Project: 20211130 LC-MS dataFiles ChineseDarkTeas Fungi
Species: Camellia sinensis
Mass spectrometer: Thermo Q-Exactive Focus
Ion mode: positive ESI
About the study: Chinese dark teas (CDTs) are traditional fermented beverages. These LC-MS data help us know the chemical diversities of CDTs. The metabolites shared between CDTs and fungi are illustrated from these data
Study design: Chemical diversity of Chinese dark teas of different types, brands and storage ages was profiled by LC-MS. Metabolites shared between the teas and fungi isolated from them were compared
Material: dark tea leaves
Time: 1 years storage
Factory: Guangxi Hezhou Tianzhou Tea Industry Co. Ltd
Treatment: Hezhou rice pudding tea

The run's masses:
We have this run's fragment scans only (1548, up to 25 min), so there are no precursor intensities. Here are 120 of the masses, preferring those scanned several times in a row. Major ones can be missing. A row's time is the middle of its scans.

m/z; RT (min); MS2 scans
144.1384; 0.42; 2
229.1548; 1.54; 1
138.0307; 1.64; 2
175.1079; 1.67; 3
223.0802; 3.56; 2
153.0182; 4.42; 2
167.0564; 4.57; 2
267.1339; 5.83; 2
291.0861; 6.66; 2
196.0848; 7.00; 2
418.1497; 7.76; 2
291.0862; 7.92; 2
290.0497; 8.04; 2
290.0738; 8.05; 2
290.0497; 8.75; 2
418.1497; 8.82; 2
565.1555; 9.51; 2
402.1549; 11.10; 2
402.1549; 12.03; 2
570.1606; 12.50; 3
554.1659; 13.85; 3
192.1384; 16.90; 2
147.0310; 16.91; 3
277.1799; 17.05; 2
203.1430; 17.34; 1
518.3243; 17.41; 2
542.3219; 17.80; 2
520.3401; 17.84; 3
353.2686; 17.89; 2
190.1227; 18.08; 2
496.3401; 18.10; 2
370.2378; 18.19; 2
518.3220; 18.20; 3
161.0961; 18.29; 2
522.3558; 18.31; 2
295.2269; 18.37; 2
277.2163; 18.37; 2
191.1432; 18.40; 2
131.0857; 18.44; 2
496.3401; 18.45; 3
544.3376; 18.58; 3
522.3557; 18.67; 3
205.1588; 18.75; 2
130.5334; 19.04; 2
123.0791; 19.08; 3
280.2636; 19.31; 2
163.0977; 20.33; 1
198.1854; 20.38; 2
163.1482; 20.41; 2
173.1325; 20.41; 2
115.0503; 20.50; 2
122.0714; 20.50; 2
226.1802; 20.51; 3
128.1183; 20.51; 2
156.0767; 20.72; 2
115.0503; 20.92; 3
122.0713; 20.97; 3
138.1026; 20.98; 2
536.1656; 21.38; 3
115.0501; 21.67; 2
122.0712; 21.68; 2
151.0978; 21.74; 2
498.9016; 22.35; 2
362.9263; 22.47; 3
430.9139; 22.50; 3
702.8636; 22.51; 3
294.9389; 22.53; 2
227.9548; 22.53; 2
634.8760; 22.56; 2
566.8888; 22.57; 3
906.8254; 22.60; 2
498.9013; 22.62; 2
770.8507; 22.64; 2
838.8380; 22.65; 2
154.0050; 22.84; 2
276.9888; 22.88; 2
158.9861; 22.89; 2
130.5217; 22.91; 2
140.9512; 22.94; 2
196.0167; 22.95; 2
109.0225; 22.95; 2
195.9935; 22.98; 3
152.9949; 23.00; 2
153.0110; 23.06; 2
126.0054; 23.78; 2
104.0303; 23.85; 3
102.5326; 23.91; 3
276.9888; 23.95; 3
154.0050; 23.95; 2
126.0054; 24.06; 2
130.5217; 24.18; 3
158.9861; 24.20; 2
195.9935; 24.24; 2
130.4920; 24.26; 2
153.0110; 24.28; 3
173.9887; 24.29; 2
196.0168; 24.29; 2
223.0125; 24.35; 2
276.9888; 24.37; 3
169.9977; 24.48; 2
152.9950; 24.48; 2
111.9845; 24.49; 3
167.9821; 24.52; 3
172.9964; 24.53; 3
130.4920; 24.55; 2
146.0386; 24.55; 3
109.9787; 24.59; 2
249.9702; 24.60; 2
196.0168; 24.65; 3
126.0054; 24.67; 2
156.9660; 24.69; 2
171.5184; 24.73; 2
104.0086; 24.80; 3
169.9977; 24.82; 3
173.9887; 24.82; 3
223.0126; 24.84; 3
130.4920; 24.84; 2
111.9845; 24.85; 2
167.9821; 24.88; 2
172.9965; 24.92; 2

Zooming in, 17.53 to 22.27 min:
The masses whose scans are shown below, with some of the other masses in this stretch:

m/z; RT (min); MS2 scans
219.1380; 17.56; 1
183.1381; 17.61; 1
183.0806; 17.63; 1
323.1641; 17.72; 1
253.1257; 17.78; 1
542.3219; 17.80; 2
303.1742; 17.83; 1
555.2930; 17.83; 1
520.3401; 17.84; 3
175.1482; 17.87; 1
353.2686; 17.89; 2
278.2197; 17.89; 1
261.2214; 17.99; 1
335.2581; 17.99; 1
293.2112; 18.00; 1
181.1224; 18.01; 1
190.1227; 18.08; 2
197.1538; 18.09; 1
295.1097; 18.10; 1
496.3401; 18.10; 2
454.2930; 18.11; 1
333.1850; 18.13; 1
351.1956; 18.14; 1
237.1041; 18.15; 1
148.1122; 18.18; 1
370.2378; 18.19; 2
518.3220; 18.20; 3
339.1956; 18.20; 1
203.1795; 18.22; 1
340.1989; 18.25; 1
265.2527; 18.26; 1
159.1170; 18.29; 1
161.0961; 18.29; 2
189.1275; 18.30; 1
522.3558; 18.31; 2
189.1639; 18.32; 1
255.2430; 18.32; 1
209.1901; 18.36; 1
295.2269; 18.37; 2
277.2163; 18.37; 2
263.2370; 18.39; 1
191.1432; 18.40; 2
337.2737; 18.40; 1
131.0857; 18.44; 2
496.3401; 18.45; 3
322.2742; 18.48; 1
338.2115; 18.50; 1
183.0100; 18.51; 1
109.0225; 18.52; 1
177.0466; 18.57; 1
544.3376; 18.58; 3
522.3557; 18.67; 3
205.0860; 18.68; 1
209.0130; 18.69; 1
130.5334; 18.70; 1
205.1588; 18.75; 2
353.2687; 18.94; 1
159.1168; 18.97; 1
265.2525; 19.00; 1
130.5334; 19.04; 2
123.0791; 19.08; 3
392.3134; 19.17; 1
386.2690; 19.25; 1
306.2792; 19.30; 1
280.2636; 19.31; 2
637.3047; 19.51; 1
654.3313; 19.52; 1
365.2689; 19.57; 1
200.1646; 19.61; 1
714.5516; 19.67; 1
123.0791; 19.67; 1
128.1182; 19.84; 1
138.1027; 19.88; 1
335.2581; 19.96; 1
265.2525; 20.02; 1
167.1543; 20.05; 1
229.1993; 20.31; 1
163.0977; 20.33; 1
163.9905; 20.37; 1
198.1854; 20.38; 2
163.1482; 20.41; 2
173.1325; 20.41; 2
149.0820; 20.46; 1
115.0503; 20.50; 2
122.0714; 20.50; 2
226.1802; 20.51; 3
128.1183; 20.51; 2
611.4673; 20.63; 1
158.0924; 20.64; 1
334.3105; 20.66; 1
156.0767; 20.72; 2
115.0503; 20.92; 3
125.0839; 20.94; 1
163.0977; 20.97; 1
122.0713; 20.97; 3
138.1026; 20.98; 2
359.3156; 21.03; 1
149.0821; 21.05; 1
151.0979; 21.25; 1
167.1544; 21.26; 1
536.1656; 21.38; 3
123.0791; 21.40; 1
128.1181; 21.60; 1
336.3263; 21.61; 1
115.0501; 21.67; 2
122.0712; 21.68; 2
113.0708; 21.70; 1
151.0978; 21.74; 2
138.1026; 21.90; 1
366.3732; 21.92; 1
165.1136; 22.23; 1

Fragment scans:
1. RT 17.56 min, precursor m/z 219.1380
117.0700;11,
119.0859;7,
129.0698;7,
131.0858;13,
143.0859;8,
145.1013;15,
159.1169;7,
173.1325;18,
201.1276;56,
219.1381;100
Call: Tentatively Pterosin B, Cc1cc2c(c(C)c1CCO)C(=O)C(C)C2 or a related isomer (C14H18O2, [M+H]+).
Assigned peaks:
  219.1381 C14H19O2+ (precursor)
  201.1276 C14H17O+ loss of H2O
  173.1325 C13H17+ loss of CH2O2
  159.1169 C12H15+ loss of C2H4O2
  145.1013 C11H13+ loss of C3H6O2
  143.0859 C11H11+ loss of C3H8O2
  131.0858 C10H11+ loss of C4H8O2
  129.0698 C10H9+ loss of C4H10O2
  119.0859 C9H11+
  117.0700 C9H9+
Possible structures for C14H18O2 [M+H]+ (probability):
  Pterosin B, Cc1cc2c(c(C)c1CCO)C(=O)C(C)C2, p=0.46
  5-ethyl-3-hydroxy-3,8-dimethyl-1,2-dihydroazulen-6-one, CCc1cc2c(c(C)cc1=O)CCC2(C)O, p=0.03
  not listed, p=0.51

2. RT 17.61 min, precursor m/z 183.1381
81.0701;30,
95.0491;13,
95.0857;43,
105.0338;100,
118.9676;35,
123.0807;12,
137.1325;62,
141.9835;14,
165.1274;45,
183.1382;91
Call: Best ion formula, uncertain: C11H19O2+.
Assigned peaks:
  183.1382 C11H19O2+ (precursor)
  165.1274 C11H17O+ loss of H2O
  137.1325 C10H17+ loss of CH2O2
  123.0807 C8H11O+ loss of C3H8O
  95.0857 C7H11+ loss of C4H8O2
  95.0491 C6H7O+ loss of C5H12O
  81.0701 C6H9+
Possible structures for C11H18O2 [M+H]+ (probability):
  1,5,8,8-tetramethyl-3-oxabicyclo[3.2.1]octan-2-one, CC12CCC(C)(C(=O)OC1)C2(C)C, p=0.08
  Isobornyl formate, CC1(C)C2CCC1(C)C(OC=O)C2, p=0.03
  not listed, p=0.89

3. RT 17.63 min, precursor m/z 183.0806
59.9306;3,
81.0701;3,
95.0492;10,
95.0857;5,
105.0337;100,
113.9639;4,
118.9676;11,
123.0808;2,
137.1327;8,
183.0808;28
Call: [M+H]+ of C13H10O, probably Benzophenone, O=C(c1ccccc1)c1ccccc1. Likely class: Benzene and substituted derivatives.
Assigned peaks:
  183.0808 C13H11O+ (precursor)
  105.0337 C7H5O+ benzoyl
  95.0492 C6H7O+ loss of C7H4
Possible structures for C13H10O [M+H]+ (probability):
  Benzophenone, O=C(c1ccccc1)c1ccccc1, p=0.89
  not listed, p=0.11

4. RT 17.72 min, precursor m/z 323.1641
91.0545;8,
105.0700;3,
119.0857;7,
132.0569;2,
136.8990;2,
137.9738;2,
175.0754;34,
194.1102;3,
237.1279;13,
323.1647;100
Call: Composition C21H23O3+; not identified further.
Assigned peaks:
  323.1647 C21H23O3+ (precursor)
  237.1279 C17H17O+ loss of C4H6O2
  175.0754 C11H11O2+
  119.0857 C9H11+
  105.0700 C8H9+
  91.0545 C7H7+

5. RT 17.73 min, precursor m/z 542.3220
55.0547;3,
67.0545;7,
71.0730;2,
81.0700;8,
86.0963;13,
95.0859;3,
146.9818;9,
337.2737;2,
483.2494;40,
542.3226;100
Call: Probably LPC 18:2, C26H50NO7P, as [M+Na]+.
Assigned peaks:
  542.3226 C26H50NNaO7P+ (precursor)
  483.2494 C23H41NaO7P+ loss of C3H9N
  337.2737 C21H37O3+
  146.9818 C2H5NaO4P+
  95.0859 C7H11+
  86.0963 C5H12N+
  81.0700 C6H9+
  67.0545 C5H7+
  55.0547 C4H7+

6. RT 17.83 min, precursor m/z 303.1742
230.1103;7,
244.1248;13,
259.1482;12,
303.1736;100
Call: Composition C22H23O+; not identified further. A better scan would help confirm this.
Assigned peaks:
  303.1736 C22H23O+ (precursor)
  259.1482 C20H19+ loss of C2H4O
  244.1248 C19H16+•
  230.1103 C18H14+•

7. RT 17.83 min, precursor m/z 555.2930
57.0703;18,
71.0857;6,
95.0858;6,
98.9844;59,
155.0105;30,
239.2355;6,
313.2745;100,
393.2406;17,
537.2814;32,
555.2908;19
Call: A weak lead: LPI 16:0, C25H49O12P, [M+H-H2O]+.
Assigned peaks:
  555.2908 C25H48O11P+ (precursor)
  393.2406 C19H38O6P+
  313.2745 C19H37O3+
  155.0105 C3H8O5P+
  98.9844 H4O4P+
  95.0858 C7H11+
  71.0857 C5H11+
  57.0703 C4H9+

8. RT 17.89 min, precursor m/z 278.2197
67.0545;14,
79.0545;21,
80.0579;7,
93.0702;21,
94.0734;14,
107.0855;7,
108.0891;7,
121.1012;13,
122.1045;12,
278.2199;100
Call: Composition C18H29O2+; not identified further. The selected precursor is its M+1 isotope peak.

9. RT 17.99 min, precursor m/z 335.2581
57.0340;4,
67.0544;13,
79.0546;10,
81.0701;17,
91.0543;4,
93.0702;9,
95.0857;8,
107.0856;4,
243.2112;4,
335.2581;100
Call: A weak lead: MG 18:3, C21H36O4, [M+H-H2O]+.
Assigned peaks:
  335.2581 C21H35O3+ (precursor)
  243.2112 C18H27+ loss of C3H8O3
  107.0856 C8H11+
  95.0857 C7H11+
  93.0702 C7H9+
  91.0543 C7H7+
  81.0701 C6H9+
  79.0546 C6H7+
  67.0544 C5H7+
  57.0340 C3H5O+

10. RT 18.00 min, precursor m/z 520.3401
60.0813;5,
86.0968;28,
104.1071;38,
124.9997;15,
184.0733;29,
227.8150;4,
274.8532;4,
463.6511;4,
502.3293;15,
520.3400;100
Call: This mass peaks at the same time as that of scan 5, and the two masses fit one molecule, C26H50NO7P, as [M+Na]+ there and [M+H]+ here. lysophosphatidylcholine; LPC 18:2; C26H50NO7P; [M+H]+.
Assigned peaks:
  520.3400 C26H51NO7P+ (precursor)
  502.3293 C26H49NO6P+ loss of H2O
  184.0733 C5H15NO4P+
  124.9997 C2H6O4P+
  104.1071 C5H14NO+
  86.0968 C5H12N+
  60.0813 C3H10N+

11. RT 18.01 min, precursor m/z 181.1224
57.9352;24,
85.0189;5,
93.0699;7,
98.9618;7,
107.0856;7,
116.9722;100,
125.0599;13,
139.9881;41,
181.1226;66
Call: Composition C11H17O2+; not identified further. A better scan would help confirm this. Some main peaks are unassigned, so the spectrum may be mixed.

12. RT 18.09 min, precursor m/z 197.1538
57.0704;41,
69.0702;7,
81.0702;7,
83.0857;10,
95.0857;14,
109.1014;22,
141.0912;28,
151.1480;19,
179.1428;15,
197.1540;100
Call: C12H21O2+; most likely C12H20O2 as [M+H]+. No structure assigned.
Assigned peaks:
  197.1540 C12H21O2+ (precursor)
  179.1428 C12H19O+ loss of H2O
  151.1480 C11H19+ loss of CH2O2
  141.0912 C8H13O2+ loss of C4H8
  109.1014 C8H13+ loss of C4H8O2
  95.0857 C7H11+
  83.0857 C6H11+
  81.0702 C6H9+
  69.0702 C5H9+
  57.0704 C4H9+
Possible structures for C12H20O2 [M+H]+ (probability):
  3,4,5-Trimethyl-5-pentyl-5H-furan-2-one, CCCCCC1(C)OC(=O)C(C)=C1C, p=0.05
  5-(2,2-dimethylpropyl)-2,2,4-trimethylfuran-3-one, CC1=C(CC(C)(C)C)OC(C)(C)C1=O, p=0.04
  2,4-ditert-butyl-2H-furan-5-one, CC(C)(C)C1=CC(C(C)(C)C)OC1=O, p=0.03
  2,3-ditert-butyl-2H-furan-5-one, CC(C)(C)C1=CC(=O)OC1C(C)(C)C, p=0.03
  not listed, p=0.85

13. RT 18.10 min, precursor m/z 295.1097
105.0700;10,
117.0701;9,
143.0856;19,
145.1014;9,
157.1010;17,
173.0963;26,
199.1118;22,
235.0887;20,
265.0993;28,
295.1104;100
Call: Best ion formula, uncertain: C16H20ClO3+.
Assigned peaks:
  295.1104 C16H20ClO3+ (precursor)
  265.0993 C15H18ClO2+ loss of CH2O
  235.0887 C14H16ClO+ loss of C2H4O2
  199.1118 C14H15O+ loss of C2H5ClO2
  173.0963 C12H13O+
  157.1010 C12H13+
  145.1014 C11H13+
  143.0856 C11H11+
  117.0701 C9H9+
  105.0700 C8H9+

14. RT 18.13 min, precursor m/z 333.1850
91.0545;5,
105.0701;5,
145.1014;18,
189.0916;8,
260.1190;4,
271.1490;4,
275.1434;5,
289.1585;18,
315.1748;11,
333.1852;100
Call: Composition C23H25O2+; not identified further.
Assigned peaks:
  333.1852 C23H25O2+ (precursor)
  315.1748 C23H23O+ loss of H2O
  289.1585 C21H21O+ loss of C2H4O
  275.1434 C20H19O+ loss of C3H6O
  271.1490 C21H19+ loss of C2H6O2
  189.0916 C12H13O2+
  145.1014 C11H13+
  105.0701 C8H9+
  91.0545 C7H7+

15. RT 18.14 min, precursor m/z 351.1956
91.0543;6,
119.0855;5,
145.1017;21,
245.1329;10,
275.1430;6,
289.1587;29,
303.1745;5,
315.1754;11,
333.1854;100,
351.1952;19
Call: Composition C23H27O3+; not identified further.
Assigned peaks:
  351.1952 C23H27O3+ (precursor)
  333.1854 C23H25O2+ loss of H2O
  315.1754 C23H23O+ loss of 2 H2O
  303.1745 C22H23O+ loss of CH4O2
  289.1587 C21H21O+ loss of C2H6O2
  275.1430 C20H19O+ loss of C3H8O2
  245.1329 C19H17+
  145.1017 C11H13+
  119.0855 C9H11+
  91.0543 C7H7+

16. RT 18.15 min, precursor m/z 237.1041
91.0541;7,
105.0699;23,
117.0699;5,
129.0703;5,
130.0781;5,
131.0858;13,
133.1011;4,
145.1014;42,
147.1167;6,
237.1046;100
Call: Formula candidates: C14H18ClO+, score 0.67; C13H18O2P+, score 0.11; C15H18K+, score 0.09. Under C14H18ClO+: fragment formulas: 147.1167 C11H15+, 145.1014 C11H13+, 133.1011 C10H13+, 131.0858 C10H11+, 129.0703 C10H9+, 117.0699 C9H9+, 105.0699 C8H9+, 91.0541 C7H7+.

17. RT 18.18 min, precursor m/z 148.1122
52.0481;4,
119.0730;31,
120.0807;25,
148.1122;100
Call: C10H14N+; most likely C10H13N as [M+H]+. No structure assigned.
Assigned peaks:
  148.1122 C10H14N+ (precursor)
  120.0807 C8H10N+ loss of C2H4
  119.0730 C8H9N+•
Possible structures for C10H13N [M+H]+ (probability):
  1-(4-ethylphenyl)aziridine, CCc1ccc(N2CC2)cc1, p=0.06
  1-(3-ethylphenyl)aziridine, CCc1cccc(N2CC2)c1, p=0.06
  1-(2-ethylphenyl)aziridine, CCc1ccccc1N1CC1, p=0.05
  not listed, p=0.83

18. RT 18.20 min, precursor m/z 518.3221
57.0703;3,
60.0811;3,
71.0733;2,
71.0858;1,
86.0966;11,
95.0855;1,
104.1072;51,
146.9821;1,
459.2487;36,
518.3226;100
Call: Probably LPC 16:0, C24H50NO7P, as [M+Na]+.
Assigned peaks:
  518.3226 C24H50NNaO7P+ (precursor)
  459.2487 C21H41NaO7P+ loss of C3H9N
  104.1072 C5H14NO+
  86.0966 C5H12N+
  60.0811 C3H10N+
  57.0703 C4H9+

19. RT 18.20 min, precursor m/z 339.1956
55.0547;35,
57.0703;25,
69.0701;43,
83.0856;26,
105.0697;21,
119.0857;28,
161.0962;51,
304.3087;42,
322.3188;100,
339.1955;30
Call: Composition C22H27O3+; not identified further. Another ion of the same compound would help confirm this.
Assigned peaks:
  339.1955 C22H27O3+ (precursor)
  161.0962 C11H13O+
  119.0857 C9H11+
  105.0697 C8H9+
  83.0856 C6H11+
  69.0701 C5H9+
  57.0703 C4H9+
  55.0547 C4H7+

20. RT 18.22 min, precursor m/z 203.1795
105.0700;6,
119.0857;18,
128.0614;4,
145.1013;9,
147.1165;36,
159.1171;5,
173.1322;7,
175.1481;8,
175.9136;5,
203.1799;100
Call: Tentatively 2,6-di-tert-butyl-4-methylphenol, Cc1cc(C(C)(C)C)c(O)c(C(C)(C)C)c1 (C15H24O, [M+H-H2O]+).
Assigned peaks:
  203.1799 C15H23+ (precursor)
  175.1481 C13H19+ loss of C2H4
  173.1322 C13H17+ loss of C2H6
  159.1171 C12H15+ loss of C3H8
  147.1165 C11H15+ loss of C4H8
  145.1013 C11H13+ loss of C4H10
  119.0857 C9H11+ loss of C6H12
  105.0700 C8H9+ loss of C7H14
Possible structures for C15H24O [M+H-H2O]+ (probability):
  2,6-di-tert-butyl-4-methylphenol, Cc1cc(C(C)(C)C)c(O)c(C(C)(C)C)c1, p=0.56
  not listed, p=0.44

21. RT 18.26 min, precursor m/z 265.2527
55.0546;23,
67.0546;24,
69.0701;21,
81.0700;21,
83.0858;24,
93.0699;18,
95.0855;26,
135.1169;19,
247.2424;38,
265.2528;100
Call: C18H34O2, seen as [M+H-H2O]+: FA 18:1.
Assigned peaks:
  265.2528 C18H33O+ (precursor)
  247.2424 C18H31+ loss of H2O
  135.1169 C10H15+
  95.0855 C7H11+
  93.0699 C7H9+
  83.0858 C6H11+
  81.0700 C6H9+
  69.0701 C5H9+
  67.0546 C5H7+
  55.0546 C4H7+

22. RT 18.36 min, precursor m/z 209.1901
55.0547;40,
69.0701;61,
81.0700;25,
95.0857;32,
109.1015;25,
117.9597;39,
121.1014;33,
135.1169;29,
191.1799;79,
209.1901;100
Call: Composition C14H25O+; not identified further.
Assigned peaks:
  209.1901 C14H25O+ (precursor)
  191.1799 C14H23+ loss of H2O
  135.1169 C10H15+ loss of C4H10O
  121.1014 C9H13+ loss of C5H12O
  109.1015 C8H13+
  95.0857 C7H11+
  81.0700 C6H9+
  69.0701 C5H9+
  55.0547 C4H7+

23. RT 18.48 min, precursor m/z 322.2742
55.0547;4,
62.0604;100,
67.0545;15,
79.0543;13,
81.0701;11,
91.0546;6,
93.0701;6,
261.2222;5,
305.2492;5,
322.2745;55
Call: A weak lead: NAE 18:3, C20H35NO2, [M+H]+.
Assigned peaks:
  322.2745 C20H36NO2+ (precursor)
  261.2222 C18H29O+ loss of C2H7NO
  93.0701 C7H9+
  91.0546 C7H7+
  81.0701 C6H9+
  79.0543 C6H7+
  67.0545 C5H7+
  62.0604 C2H8NO+
  55.0547 C4H7+

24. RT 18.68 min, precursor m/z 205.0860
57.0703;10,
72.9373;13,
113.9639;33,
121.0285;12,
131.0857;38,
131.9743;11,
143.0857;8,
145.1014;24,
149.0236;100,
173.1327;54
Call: Composition C12H13O3+; not identified further.
Assigned peaks:
  149.0236 C8H5O3+ loss of C4H8
  143.0857 C11H11+ loss of CH2O3
  131.0857 C10H11+ loss of C2H2O3
  121.0285 C7H5O2+ loss of C5H8O
  57.0703 C4H9+
Possible structures for C12H14O4 [M+H-H2O]+ (probability):
  Monobutyl phthalate, CCCCOC(=O)c1ccccc1C(=O)O, p=0.09
  Diethyl phthalate, CCOC(=O)c1ccccc1C(=O)OCC, p=0.03
  not listed, p=0.88

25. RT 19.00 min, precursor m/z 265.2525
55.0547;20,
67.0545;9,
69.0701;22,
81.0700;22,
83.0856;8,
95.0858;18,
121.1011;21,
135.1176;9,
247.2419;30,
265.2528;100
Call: Composition C18H33O+; not identified further.
Assigned peaks:
  265.2528 C18H33O+ (precursor)
  247.2419 C18H31+ loss of H2O
  135.1176 C10H15+
  121.1011 C9H13+
  95.0858 C7H11+
  83.0856 C6H11+
  81.0700 C6H9+
  69.0701 C5H9+
  67.0545 C5H7+
  55.0547 C4H7+

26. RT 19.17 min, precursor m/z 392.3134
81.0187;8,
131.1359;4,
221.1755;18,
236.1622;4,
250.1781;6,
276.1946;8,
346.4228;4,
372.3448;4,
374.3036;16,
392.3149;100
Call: C22H43NNaO3+; most likely C22H43NO3 as [M+Na]+. No structure assigned. Another ion of the same compound would help confirm this.
Assigned peaks:
  392.3149 C22H43NNaO3+ (precursor)
  374.3036 C22H41NNaO2+ loss of H2O
  276.1946 C15H27NNaO2+
  250.1781 C13H25NNaO2+
  236.1622 C12H23NNaO2+

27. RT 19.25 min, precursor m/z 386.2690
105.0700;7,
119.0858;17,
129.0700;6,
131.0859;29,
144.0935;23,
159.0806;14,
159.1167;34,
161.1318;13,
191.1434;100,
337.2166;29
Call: C24H36NO3+; most likely C24H32O3 as [M+NH4]+. No structure assigned.
Assigned peaks:
  337.2166 C23H29O2+
  191.1434 C13H19O+
  161.1318 C12H17+
  159.1167 C12H15+
  159.0806 C11H11O+
  144.0935 C11H12+•
  131.0859 C10H11+
  129.0700 C10H9+
  119.0858 C9H11+
  105.0700 C8H9+

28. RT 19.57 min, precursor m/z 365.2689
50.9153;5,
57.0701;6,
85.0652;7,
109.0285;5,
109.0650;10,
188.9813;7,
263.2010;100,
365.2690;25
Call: Composition C22H37O4+; not identified further.
Assigned peaks:
  365.2690 C22H37O4+ (precursor)
  263.2010 C17H27O2+
  109.0650 C7H9O+
  109.0285 C6H5O2+
  85.0652 C5H9O+
  57.0701 C4H9+

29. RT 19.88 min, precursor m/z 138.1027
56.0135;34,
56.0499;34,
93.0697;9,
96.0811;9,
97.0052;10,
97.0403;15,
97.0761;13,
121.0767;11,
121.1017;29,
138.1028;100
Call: Composition C7H12N3+; not identified further.

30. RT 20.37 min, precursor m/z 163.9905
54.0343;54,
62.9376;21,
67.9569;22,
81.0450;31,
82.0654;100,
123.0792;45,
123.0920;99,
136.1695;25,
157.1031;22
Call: No annotation.

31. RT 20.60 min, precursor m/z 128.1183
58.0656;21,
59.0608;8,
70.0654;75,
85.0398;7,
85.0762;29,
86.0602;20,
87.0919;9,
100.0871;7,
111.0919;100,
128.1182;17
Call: C6H14N3+; most likely C6H13N3 as [M+H]+. No structure assigned.
Assigned peaks:
  128.1182 C6H14N3+ (precursor)
  111.0919 C6H11N2+ loss of NH3
  100.0871 C4H10N3+ loss of C2H4
  87.0919 C4H11N2+ loss of C2H3N
  85.0762 C4H9N2+ loss of C2H5N
  70.0654 C4H8N+ loss of C2H6N2
  59.0608 C2H7N2+ loss of C4H7N
  58.0656 C3H8N+ loss of C3H6N2
Possible structures for C6H13N3 [M+H]+ (probability):
  2-(2-methyl-4,5-dihydroimidazol-1-yl)ethanamine, CC1=NCCN1CCN, p=0.23
  (2-methyl-1,4,5,6-tetrahydropyrimidin-6-yl)methanamine, CC1=NCCC(CN)N1, p=0.06
  2,6-dimethyl-1,4,5,6-tetrahydropyrimidin-4-amine, CC1=NC(N)CC(C)N1, p=0.04
  not listed, p=0.67

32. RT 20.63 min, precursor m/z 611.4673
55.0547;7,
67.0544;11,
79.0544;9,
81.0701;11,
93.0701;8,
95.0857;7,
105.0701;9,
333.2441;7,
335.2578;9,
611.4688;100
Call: Composition C39H63O5+; not identified further.
Assigned peaks:
  611.4688 C39H63O5+ (precursor)
  335.2578 C21H35O3+
  105.0701 C8H9+
  95.0857 C7H11+
  93.0701 C7H9+
  81.0701 C6H9+
  79.0544 C6H7+
  67.0544 C5H7+
  55.0547 C4H7+

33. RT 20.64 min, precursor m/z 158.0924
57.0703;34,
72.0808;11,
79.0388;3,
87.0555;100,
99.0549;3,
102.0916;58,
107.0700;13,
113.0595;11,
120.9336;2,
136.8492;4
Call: Composition C6H12N3O2+; not identified further.
Assigned peaks:
  102.0916 C5H12NO+ loss of CN2O
  87.0555 C3H7N2O+ loss of C3H5NO
  72.0808 C4H10N+ loss of C2H2N2O2
  57.0703 C4H9+

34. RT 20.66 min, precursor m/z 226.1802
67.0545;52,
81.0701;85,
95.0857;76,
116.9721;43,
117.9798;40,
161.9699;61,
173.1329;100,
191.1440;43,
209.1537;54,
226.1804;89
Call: Composition C13H24NO2+; not identified further.
Assigned peaks:
  226.1804 C13H24NO2+ (precursor)
  209.1537 C13H21O2+ loss of NH3
  191.1440 C13H19O+ loss of H2O + NH3
  173.1329 C13H17+ loss of 2 H2O + NH3
  95.0857 C7H11+
  81.0701 C6H9+
  67.0545 C5H7+

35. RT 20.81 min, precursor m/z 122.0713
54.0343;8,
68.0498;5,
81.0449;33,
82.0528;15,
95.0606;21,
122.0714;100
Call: Composition C6H8N3+; not identified further.
Assigned peaks:
  122.0714 C6H8N3+ (precursor)
  95.0606 C5H7N2+ loss of HCN
  81.0449 C4H5N2+ loss of C2H3N
  68.0498 C4H6N+ loss of C2H2N2
  54.0343 C3H4N+ loss of C3H4N2

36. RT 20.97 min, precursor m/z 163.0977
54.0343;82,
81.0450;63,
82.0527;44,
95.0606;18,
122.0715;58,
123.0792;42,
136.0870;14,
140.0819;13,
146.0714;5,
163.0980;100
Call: Composition C8H11N4+; not identified further.
Assigned peaks:
  163.0980 C8H11N4+ (precursor)
  146.0714 C8H8N3+ loss of NH3
  136.0870 C7H10N3+ loss of HCN
  123.0792 C6H9N3+•
  122.0715 C6H8N3+ loss of C2H3N
  95.0606 C5H7N2+ loss of C3H4N2
  81.0450 C4H5N2+ loss of C4H6N2
  54.0343 C3H4N+

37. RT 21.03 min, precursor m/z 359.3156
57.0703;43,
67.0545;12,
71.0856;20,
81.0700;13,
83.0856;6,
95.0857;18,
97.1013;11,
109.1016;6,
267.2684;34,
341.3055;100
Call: C21H42O4, [M+H]+: MG 18:0 or an isomer (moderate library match).
Assigned peaks:
  341.3055 C21H41O3+ loss of H2O
  267.2684 C18H35O+ loss of C3H8O3
  109.1016 C8H13+
  97.1013 C7H13+
  95.0857 C7H11+
  83.0856 C6H11+
  81.0700 C6H9+
  71.0856 C5H11+
  67.0545 C5H7+
  57.0703 C4H9+

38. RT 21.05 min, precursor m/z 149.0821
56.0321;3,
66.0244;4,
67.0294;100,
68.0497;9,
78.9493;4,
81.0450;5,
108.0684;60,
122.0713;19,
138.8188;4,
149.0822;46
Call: Composition C7H9N4+; not identified further.
Assigned peaks:
  149.0822 C7H9N4+ (precursor)
  122.0713 C6H8N3+ loss of HCN
  108.0684 C6H8N2+•
  81.0450 C4H5N2+ loss of C3H4N2
  68.0497 C4H6N+ loss of C3H3N3
  67.0294 C3H3N2+ loss of C4H6N2

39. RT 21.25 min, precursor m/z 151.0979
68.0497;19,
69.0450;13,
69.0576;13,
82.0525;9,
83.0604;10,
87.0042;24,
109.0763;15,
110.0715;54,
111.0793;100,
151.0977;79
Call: Composition C7H11N4+; not identified further.
Assigned peaks:
  151.0977 C7H11N4+ (precursor)
  110.0715 C5H8N3+ loss of C2H3N
  109.0763 C6H9N2+ loss of CH2N2
  83.0604 C4H7N2+ loss of C3H4N2
  69.0450 C3H5N2+ loss of C4H6N2
  68.0497 C4H6N+ loss of C3H5N3

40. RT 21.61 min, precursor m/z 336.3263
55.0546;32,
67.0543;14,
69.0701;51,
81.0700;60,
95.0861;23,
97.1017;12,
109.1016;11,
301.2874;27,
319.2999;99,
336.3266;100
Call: Composition C22H42NO+; not identified further.
Assigned peaks:
  336.3266 C22H42NO+ (precursor)
  319.2999 C22H39O+ loss of NH3
  109.1016 C8H13+
  97.1017 C7H13+
  95.0861 C7H11+
  81.0700 C6H9+
  69.0701 C5H9+
  67.0543 C5H7+
  55.0546 C4H7+

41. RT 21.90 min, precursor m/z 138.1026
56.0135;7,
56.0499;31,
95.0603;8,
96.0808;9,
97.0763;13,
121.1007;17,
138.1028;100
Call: Composition C7H12N3+; not identified further.
Assigned peaks:
  138.1028 C7H12N3+ (precursor)
  97.0763 C5H9N2+ loss of C2H3N
  96.0808 C6H10N+ loss of CH2N2
  95.0603 C5H7N2+ loss of C2H5N
  56.0499 C3H6N+ loss of C4H6N2

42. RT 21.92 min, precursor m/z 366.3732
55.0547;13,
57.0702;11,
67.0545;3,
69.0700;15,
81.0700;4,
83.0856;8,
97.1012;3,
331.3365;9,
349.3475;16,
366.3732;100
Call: Composition C24H48NO+; not identified further.
Assigned peaks:
  366.3732 C24H48NO+ (precursor)
  349.3475 C24H45O+ loss of NH3
  331.3365 C24H43+ loss of H2O + NH3
  97.1012 C7H13+
  83.0856 C6H11+
  81.0700 C6H9+
  69.0700 C5H9+
  67.0545 C5H7+
  57.0702 C4H9+
  55.0547 C4H7+

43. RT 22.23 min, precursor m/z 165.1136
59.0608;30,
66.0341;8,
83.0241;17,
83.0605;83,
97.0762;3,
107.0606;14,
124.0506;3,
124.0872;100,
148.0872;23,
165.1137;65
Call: Composition C8H13N4+; not identified further.
Assigned peaks:
  165.1137 C8H13N4+ (precursor)
  148.0872 C8H10N3+ loss of NH3
  124.0872 C6H10N3+ loss of C2H3N
  107.0606 C6H7N2+ loss of C2H6N2
  83.0605 C4H7N2+ loss of C4H6N2
  66.0341 C4H4N+ loss of C4H9N3
  59.0608 C2H7N2+

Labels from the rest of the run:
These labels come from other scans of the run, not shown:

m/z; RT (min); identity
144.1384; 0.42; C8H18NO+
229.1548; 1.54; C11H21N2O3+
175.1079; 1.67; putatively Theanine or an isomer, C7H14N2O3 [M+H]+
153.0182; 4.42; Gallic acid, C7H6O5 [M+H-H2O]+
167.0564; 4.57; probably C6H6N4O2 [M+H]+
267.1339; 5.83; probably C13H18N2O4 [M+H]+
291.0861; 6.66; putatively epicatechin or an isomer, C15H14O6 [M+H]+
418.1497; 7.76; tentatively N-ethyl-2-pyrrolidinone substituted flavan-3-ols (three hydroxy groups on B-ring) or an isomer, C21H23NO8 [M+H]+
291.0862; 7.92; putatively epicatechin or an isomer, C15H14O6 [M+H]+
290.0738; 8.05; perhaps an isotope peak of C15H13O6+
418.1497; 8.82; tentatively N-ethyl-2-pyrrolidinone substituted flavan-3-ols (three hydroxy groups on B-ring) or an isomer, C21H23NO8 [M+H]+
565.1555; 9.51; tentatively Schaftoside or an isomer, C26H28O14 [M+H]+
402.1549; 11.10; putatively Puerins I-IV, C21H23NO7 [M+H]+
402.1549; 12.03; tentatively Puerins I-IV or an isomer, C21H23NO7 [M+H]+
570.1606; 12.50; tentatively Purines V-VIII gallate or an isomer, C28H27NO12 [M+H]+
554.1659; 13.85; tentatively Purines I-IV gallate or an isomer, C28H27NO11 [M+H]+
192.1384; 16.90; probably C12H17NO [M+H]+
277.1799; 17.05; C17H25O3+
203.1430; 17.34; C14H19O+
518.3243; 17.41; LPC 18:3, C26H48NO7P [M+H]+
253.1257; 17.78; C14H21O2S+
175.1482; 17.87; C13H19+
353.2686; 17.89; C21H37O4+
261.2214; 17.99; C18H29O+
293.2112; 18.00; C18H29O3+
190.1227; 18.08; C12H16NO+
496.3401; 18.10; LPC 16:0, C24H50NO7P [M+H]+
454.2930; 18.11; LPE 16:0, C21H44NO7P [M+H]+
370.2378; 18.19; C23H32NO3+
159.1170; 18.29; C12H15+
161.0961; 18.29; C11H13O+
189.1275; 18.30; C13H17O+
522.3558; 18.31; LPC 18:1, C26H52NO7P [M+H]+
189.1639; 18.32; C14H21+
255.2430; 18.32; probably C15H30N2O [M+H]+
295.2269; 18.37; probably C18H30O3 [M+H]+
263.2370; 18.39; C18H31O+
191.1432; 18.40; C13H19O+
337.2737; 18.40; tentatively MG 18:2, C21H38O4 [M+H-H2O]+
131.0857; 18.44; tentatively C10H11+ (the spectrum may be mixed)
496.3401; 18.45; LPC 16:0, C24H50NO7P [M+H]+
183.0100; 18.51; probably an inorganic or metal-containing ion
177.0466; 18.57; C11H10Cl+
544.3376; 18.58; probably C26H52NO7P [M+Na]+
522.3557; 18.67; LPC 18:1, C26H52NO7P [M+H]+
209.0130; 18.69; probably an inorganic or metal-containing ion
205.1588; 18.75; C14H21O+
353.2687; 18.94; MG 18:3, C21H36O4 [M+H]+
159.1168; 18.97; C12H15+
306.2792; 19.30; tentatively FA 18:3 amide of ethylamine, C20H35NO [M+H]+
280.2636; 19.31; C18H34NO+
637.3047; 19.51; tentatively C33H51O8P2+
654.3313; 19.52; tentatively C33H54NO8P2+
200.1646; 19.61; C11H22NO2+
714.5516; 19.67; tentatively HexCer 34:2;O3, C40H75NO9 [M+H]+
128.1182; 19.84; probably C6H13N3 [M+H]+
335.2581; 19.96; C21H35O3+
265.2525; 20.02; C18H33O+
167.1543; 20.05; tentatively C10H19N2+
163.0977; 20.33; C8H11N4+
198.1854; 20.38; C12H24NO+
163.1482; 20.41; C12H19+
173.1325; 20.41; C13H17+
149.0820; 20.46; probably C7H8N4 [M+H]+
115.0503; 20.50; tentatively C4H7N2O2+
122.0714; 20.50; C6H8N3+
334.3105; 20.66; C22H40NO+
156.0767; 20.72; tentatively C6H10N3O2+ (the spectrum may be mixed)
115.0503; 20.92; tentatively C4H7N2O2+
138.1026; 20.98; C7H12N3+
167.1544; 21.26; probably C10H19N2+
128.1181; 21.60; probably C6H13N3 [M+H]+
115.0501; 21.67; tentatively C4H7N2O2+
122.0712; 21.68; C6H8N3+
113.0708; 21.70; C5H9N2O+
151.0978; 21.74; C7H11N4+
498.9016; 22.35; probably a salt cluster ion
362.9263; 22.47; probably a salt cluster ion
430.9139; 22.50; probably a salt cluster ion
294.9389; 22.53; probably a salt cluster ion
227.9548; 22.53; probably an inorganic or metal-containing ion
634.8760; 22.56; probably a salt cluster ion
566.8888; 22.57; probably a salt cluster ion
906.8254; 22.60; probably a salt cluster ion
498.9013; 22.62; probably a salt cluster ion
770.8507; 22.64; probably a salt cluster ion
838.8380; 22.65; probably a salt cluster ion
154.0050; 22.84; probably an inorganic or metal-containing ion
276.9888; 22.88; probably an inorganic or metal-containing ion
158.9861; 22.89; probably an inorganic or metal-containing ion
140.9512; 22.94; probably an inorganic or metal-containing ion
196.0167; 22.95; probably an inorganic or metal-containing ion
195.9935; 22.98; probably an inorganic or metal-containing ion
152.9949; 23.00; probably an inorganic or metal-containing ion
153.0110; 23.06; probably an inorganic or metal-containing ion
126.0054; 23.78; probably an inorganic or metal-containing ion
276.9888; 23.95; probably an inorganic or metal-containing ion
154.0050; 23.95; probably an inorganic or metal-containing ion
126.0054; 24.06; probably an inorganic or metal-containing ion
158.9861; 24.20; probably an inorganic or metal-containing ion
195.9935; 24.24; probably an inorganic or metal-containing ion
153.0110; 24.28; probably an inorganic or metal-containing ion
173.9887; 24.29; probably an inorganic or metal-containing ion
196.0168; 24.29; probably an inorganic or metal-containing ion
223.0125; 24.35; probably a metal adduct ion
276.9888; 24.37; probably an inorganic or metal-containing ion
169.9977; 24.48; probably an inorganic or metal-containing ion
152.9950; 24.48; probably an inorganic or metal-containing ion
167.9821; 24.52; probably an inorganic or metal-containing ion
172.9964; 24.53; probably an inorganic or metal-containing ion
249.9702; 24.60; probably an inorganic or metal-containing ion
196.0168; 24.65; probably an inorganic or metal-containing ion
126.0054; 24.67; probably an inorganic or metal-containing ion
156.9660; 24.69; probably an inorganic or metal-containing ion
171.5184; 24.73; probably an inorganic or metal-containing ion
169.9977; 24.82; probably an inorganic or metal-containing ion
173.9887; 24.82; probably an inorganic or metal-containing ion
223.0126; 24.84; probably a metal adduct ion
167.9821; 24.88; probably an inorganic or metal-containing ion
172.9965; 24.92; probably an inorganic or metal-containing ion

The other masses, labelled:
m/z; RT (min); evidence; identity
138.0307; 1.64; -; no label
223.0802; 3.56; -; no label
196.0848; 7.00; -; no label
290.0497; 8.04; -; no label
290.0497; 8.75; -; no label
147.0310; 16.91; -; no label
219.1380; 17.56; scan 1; tentatively Pterosin B or an isomer, C14H18O2 [M+H]+
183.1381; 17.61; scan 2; tentatively C11H19O2+
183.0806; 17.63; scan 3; likely Benzophenone, C13H10O [M+H]+, usually a lab contaminant
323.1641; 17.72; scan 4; C21H23O3+
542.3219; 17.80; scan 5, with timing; probably [M+Na]+ of the molecule that gives 520.3401 (LPC 18:2)
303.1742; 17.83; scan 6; probably C22H23O+
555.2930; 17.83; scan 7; tentatively LPI 16:0, C25H49O12P [M+H-H2O]+
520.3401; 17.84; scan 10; LPC 18:2, C26H50NO7P [M+H]+
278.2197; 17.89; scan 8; perhaps an isotope peak of C18H29O2+
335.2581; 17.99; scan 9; tentatively MG 18:3, C21H36O4 [M+H-H2O]+
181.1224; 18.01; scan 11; probably C11H17O2+ (the spectrum may be mixed)
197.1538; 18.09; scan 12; probably C12H20O2 [M+H]+
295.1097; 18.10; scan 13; tentatively C16H20ClO3+
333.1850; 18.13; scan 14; C23H25O2+
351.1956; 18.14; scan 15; C23H27O3+
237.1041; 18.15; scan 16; no label
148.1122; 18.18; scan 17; probably C10H13N [M+H]+
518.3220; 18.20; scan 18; likely LPC 16:0, C24H50NO7P [M+Na]+
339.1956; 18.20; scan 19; probably C22H27O3+
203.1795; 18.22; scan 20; tentatively 2,6-di-tert-butyl-4-methylphenol, C15H24O [M+H-H2O]+, usually a lab contaminant
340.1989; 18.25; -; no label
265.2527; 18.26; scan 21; putatively FA 18:1, C18H34O2 [M+H-H2O]+
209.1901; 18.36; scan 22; C14H25O+
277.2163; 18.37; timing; probably [M+H-H2O]+ of the molecule that gives 295.2269 (C18H30O3)
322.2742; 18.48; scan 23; tentatively NAE 18:3, C20H35NO2 [M+H]+
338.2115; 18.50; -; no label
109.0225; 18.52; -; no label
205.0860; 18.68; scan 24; C12H13O3+
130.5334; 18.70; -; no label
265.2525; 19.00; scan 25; C18H33O+
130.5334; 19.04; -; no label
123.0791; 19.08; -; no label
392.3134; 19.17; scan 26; probably C22H43NO3 [M+Na]+
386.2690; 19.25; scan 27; probably C24H32O3 [M+NH4]+
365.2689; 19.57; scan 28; C22H37O4+
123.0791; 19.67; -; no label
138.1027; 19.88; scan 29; probably C7H12N3+
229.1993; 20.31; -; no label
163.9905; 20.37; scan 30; no label
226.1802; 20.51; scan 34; C13H24NO2+
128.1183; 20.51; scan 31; probably C6H13N3 [M+H]+
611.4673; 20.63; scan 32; C39H63O5+
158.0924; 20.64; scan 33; C6H12N3O2+
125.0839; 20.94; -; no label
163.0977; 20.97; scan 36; C8H11N4+
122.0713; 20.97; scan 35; C6H8N3+
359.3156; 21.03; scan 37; tentatively MG 18:0 or an isomer, C21H42O4 [M+H]+
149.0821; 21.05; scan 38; C7H9N4+
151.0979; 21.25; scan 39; C7H11N4+
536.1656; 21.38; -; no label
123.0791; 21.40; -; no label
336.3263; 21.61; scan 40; C22H42NO+
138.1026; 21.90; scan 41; C7H12N3+
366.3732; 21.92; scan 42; C24H48NO+
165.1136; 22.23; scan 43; C8H13N4+
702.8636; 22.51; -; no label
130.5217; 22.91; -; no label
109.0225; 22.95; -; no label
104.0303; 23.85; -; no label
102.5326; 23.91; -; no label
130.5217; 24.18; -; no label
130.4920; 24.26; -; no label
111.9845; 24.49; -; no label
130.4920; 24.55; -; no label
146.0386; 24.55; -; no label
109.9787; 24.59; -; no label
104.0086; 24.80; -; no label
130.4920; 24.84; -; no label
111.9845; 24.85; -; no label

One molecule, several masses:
- At 17.84 min, 2 masses probably come from one molecule, LPC 18:2 (C26H50NO7P): 520.3401 [M+H]+ and 542.3219 [M+Na]+.
- At 18.37 min, 2 masses probably come from one molecule, C18H30O3: 295.2269 [M+H]+ and 277.2163 [M+H-H2O]+.